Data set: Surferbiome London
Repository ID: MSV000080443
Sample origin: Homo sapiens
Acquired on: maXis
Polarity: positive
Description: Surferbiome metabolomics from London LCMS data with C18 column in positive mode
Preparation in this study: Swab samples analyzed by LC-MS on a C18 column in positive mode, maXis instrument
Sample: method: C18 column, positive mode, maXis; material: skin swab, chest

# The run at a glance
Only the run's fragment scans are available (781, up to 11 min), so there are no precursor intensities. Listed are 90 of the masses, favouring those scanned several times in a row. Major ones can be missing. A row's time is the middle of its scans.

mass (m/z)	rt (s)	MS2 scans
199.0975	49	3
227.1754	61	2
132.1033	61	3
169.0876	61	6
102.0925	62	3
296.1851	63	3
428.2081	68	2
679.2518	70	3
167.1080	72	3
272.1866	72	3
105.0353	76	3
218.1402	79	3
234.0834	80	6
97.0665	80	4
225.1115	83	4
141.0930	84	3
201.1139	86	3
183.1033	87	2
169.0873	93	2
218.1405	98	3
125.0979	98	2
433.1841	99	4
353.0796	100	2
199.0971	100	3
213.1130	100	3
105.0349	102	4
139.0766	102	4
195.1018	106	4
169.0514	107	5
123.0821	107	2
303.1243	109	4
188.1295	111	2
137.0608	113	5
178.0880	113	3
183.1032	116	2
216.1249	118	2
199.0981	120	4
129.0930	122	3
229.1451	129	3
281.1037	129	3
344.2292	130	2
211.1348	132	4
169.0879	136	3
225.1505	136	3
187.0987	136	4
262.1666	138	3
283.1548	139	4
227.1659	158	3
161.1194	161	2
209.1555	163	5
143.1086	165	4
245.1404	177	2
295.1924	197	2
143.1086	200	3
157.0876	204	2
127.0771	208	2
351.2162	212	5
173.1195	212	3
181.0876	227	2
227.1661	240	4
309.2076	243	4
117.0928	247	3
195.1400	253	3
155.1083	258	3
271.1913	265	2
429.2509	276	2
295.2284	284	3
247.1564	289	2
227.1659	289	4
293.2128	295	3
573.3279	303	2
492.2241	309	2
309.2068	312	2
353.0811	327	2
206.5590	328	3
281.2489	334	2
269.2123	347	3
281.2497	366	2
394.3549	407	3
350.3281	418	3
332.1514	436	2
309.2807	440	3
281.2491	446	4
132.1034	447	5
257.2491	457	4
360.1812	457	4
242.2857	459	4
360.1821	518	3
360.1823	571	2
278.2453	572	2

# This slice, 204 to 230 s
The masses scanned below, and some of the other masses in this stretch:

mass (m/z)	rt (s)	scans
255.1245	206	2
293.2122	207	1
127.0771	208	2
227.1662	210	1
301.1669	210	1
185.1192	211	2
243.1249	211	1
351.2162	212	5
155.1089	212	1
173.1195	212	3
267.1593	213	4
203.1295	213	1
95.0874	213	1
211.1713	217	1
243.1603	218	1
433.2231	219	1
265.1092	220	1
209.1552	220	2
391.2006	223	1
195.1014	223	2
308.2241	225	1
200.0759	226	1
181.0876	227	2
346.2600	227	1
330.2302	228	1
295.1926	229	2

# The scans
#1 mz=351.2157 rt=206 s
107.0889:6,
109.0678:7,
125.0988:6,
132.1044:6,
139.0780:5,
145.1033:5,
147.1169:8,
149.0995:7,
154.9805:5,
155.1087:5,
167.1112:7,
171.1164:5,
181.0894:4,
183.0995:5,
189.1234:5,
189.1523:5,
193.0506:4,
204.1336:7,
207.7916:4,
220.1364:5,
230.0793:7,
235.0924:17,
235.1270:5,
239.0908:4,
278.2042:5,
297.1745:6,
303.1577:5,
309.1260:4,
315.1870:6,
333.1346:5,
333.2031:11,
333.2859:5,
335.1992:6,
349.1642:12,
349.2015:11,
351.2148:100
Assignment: Best ion formula, uncertain: C20H31O5+. A better scan would help confirm this.

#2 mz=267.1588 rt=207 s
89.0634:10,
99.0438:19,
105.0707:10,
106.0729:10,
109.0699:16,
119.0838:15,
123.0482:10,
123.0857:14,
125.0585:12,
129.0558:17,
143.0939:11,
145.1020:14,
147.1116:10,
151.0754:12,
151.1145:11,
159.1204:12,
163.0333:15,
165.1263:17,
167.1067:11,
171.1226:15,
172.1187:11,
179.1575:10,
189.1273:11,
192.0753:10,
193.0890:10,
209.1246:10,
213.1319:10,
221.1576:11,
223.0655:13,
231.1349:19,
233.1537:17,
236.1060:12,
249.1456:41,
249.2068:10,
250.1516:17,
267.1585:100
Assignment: Ion C15H23O4+, likely [M+H]+ of C15H22O4; structure open.

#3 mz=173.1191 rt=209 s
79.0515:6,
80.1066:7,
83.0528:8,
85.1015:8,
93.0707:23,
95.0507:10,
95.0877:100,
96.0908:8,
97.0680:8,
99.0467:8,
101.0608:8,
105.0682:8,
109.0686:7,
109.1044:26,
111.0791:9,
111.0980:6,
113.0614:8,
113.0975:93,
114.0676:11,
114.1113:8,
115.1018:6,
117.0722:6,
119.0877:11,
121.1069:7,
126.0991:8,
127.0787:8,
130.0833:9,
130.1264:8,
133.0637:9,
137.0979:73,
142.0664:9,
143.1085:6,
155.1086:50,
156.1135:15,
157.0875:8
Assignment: Precursor loses H2O to 155.1086, 2 H2O to 137.0979, 3 H2O to 119.0877, C2H4O2 to 113.0975. Fragments with one fitting formula: 85.1015 C6H13+. No formula scored well. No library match.

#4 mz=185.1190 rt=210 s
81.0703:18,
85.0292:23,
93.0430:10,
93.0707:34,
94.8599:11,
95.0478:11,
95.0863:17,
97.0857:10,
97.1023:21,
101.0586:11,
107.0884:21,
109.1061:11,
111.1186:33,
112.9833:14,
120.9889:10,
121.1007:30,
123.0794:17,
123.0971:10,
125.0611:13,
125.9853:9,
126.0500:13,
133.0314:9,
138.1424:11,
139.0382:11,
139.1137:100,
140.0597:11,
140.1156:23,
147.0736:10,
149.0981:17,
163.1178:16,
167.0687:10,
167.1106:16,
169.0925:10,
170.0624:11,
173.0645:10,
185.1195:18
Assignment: Precursor loses 2 H2O to 149.0981, C2H7N to 140.0597, CH2O2 to 139.1137, C2H2O3 to 111.1186. Fragments with one fitting formula: 81.0703 C6H9+. No formula scored well. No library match.

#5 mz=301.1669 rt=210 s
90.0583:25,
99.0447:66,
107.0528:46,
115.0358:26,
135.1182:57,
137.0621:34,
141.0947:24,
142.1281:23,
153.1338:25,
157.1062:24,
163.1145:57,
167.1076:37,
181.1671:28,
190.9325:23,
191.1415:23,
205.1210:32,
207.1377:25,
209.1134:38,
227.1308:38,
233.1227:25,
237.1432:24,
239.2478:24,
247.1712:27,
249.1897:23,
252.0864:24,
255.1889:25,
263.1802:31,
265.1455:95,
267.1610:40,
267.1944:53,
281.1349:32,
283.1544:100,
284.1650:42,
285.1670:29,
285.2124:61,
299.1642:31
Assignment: Best ion formula, uncertain: C15H25O6+. A better scan would help confirm this. Some main peaks are unassigned, so the spectrum may be mixed.

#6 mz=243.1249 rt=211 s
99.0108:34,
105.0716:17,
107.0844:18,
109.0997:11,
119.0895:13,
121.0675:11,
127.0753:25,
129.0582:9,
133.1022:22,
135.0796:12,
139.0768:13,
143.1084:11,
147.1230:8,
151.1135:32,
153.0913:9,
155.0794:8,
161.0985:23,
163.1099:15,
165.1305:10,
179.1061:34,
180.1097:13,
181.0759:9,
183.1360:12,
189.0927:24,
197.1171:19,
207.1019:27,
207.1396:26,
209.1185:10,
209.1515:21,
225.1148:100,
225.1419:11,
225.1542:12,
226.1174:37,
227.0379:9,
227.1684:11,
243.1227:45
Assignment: Precursor loses 2 H2O to 207.1019, 3 H2O to 189.0927. Fragments with one fitting formula: 153.0913 C9H13O2+, 107.0844 C8H11+. No formula scored well. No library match.

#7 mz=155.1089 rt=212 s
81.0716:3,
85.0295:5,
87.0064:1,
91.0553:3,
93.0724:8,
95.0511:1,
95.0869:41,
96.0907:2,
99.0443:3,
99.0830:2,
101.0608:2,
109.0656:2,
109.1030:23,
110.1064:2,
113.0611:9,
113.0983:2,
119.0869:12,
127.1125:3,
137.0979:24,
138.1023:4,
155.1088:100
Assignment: Precursor loses H2O to 137.0979, 2 H2O to 119.0869, CH2O2 to 109.1030, C2H4O2 to 95.0869. No formula scored well. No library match.

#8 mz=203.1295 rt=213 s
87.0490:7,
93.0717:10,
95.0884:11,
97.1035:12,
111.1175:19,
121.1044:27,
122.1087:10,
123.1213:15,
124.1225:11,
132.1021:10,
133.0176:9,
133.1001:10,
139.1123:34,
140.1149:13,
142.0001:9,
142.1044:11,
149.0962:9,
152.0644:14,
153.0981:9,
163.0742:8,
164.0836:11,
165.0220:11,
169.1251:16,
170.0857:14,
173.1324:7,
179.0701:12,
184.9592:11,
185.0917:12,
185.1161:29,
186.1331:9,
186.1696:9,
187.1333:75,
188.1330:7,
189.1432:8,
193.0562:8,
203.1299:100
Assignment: Precursor loses 3 H2O to 149.0962, CH2O2 + H2O to 139.1123. Fragments with one fitting formula: 173.1324 C13H17+, 149.0962 C10H13O+, 133.1001 C10H13+. No formula scored well. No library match.

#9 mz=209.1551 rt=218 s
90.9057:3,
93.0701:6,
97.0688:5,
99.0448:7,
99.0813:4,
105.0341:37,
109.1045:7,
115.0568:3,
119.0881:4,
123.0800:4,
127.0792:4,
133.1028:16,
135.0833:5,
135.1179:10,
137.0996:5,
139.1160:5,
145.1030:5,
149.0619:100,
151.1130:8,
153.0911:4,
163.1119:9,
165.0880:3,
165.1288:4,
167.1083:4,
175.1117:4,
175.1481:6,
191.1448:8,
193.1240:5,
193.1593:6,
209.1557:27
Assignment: Composition C13H21O2+; not identified further. A better scan would help confirm this. Some main peaks are unassigned, so the spectrum may be mixed.

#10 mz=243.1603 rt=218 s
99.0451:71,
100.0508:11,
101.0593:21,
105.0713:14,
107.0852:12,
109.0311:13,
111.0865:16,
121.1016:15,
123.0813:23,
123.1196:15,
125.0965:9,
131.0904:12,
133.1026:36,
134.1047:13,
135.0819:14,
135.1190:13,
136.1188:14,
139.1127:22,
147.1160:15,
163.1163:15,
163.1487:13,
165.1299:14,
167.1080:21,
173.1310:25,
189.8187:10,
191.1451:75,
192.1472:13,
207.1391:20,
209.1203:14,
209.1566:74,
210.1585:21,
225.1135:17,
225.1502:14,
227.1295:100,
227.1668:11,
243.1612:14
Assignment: Best ion formula, uncertain: C13H23O4+. A better scan would help confirm this.

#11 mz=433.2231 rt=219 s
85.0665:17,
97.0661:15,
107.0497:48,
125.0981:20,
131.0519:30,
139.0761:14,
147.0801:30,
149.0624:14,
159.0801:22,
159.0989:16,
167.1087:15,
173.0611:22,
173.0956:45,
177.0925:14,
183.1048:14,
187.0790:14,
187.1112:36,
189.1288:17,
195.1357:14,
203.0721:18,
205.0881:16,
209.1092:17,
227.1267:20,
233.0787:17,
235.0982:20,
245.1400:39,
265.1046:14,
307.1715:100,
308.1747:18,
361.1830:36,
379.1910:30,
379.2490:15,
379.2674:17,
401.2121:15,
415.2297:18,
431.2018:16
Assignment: Best ion formula, uncertain: C24H33O7+. A better scan would help confirm this.

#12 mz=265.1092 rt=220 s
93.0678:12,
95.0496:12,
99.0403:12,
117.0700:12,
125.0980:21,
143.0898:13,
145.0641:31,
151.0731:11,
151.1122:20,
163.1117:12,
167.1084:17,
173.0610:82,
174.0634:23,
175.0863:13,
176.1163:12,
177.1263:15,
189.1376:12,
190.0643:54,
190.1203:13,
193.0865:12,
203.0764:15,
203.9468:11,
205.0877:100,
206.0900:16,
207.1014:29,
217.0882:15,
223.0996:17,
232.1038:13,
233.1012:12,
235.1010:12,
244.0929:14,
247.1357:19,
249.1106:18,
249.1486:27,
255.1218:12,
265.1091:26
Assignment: Best ion formula, uncertain: C14H17O5+. A better scan would help confirm this.

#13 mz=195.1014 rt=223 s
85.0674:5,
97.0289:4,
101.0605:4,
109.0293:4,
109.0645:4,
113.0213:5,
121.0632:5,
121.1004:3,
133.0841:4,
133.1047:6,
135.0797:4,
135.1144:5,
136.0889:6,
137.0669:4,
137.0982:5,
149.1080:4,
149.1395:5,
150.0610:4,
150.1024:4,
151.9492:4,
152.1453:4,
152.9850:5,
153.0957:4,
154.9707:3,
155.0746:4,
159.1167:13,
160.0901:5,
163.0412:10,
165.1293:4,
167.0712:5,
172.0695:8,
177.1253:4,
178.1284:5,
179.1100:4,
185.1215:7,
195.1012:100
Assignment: Precursor loses C2H4O2 to 135.0797, C2H2O3 to 121.1004. Fragments with one fitting formula: 121.1004 C9H13+, 109.0645 C7H9O+, 97.0289 C5H5O2+. No formula scored well. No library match.

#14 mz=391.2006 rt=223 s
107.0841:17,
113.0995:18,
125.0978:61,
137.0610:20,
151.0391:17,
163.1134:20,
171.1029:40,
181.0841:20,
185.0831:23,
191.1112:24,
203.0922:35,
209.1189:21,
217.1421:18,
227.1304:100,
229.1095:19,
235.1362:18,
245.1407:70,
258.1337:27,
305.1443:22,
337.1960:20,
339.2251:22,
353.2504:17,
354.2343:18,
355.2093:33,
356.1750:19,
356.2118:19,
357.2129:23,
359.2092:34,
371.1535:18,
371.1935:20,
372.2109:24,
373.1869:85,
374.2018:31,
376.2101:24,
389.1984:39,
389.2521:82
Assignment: Precursor loses H2O to 373.1869, HF to 371.1935, C6H10O4 to 245.1407. No formula scored well. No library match.

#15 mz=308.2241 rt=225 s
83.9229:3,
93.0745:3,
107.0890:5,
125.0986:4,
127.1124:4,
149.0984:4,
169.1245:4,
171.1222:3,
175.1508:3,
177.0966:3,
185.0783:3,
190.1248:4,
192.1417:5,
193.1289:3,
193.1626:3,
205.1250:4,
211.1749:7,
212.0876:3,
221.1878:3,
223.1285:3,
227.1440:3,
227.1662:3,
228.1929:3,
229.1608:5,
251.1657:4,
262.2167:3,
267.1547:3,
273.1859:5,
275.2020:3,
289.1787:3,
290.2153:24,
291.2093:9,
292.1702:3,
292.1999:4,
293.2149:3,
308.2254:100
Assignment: Precursor loses H2O + NH3 to 273.1859, CH2O2 to 262.2167. No formula scored well. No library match.

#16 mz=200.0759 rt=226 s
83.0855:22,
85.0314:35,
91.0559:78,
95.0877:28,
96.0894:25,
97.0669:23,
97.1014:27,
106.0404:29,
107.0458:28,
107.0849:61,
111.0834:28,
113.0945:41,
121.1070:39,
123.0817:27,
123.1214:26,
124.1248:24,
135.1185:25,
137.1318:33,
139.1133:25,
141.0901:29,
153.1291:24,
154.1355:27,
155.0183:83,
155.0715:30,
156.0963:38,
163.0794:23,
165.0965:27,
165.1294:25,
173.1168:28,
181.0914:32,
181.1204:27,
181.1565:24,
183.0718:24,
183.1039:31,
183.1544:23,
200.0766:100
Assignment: Precursor loses C2H7N to 155.0183. Fragments with one fitting formula: 97.1014 C7H13+, 83.0855 C6H11+. No formula scored well. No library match.

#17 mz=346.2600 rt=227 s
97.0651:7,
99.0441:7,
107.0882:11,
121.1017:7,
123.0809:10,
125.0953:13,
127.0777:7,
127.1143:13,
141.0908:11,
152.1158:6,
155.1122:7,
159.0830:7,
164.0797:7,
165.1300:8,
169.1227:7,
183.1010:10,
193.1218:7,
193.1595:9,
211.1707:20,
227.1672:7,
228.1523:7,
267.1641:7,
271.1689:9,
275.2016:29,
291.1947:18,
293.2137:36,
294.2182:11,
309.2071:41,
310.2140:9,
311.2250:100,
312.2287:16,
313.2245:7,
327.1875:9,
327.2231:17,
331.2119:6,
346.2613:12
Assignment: Best ion formula, uncertain: C18H36NO5+. A better scan would help confirm this.

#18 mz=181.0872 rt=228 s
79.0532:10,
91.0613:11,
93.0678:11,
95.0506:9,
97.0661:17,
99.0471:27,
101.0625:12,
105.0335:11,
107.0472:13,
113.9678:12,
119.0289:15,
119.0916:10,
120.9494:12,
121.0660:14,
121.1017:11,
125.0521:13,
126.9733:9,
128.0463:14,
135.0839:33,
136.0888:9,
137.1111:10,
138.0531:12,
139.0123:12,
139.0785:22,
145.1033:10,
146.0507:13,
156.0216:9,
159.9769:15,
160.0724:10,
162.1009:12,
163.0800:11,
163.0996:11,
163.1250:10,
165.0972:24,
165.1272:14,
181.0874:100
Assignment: Precursor loses C2H4O2 to 121.0660. No formula scored well. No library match.

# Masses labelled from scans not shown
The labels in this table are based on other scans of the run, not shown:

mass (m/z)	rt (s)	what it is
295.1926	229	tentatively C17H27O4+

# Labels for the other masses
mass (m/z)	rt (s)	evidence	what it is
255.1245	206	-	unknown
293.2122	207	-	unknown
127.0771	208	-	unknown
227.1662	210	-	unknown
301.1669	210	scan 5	tentatively C15H25O6+ (the spectrum may be mixed)
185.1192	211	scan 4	unknown
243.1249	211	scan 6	unknown
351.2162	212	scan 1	tentatively C20H31O5+
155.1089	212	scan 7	unknown
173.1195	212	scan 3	unknown
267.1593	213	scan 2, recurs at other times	probably C15H22O4 [M+H]+ (perhaps background, or a peak's tail)
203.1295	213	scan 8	unknown
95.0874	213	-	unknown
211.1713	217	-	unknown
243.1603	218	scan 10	tentatively C13H23O4+
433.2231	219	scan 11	tentatively C24H33O7+
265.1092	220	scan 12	tentatively C14H17O5+
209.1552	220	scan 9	probably C13H21O2+ (the spectrum may be mixed)
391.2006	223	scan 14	unknown
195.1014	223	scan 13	unknown
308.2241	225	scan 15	unknown
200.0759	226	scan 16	unknown
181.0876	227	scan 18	unknown
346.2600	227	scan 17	tentatively C18H36NO5+
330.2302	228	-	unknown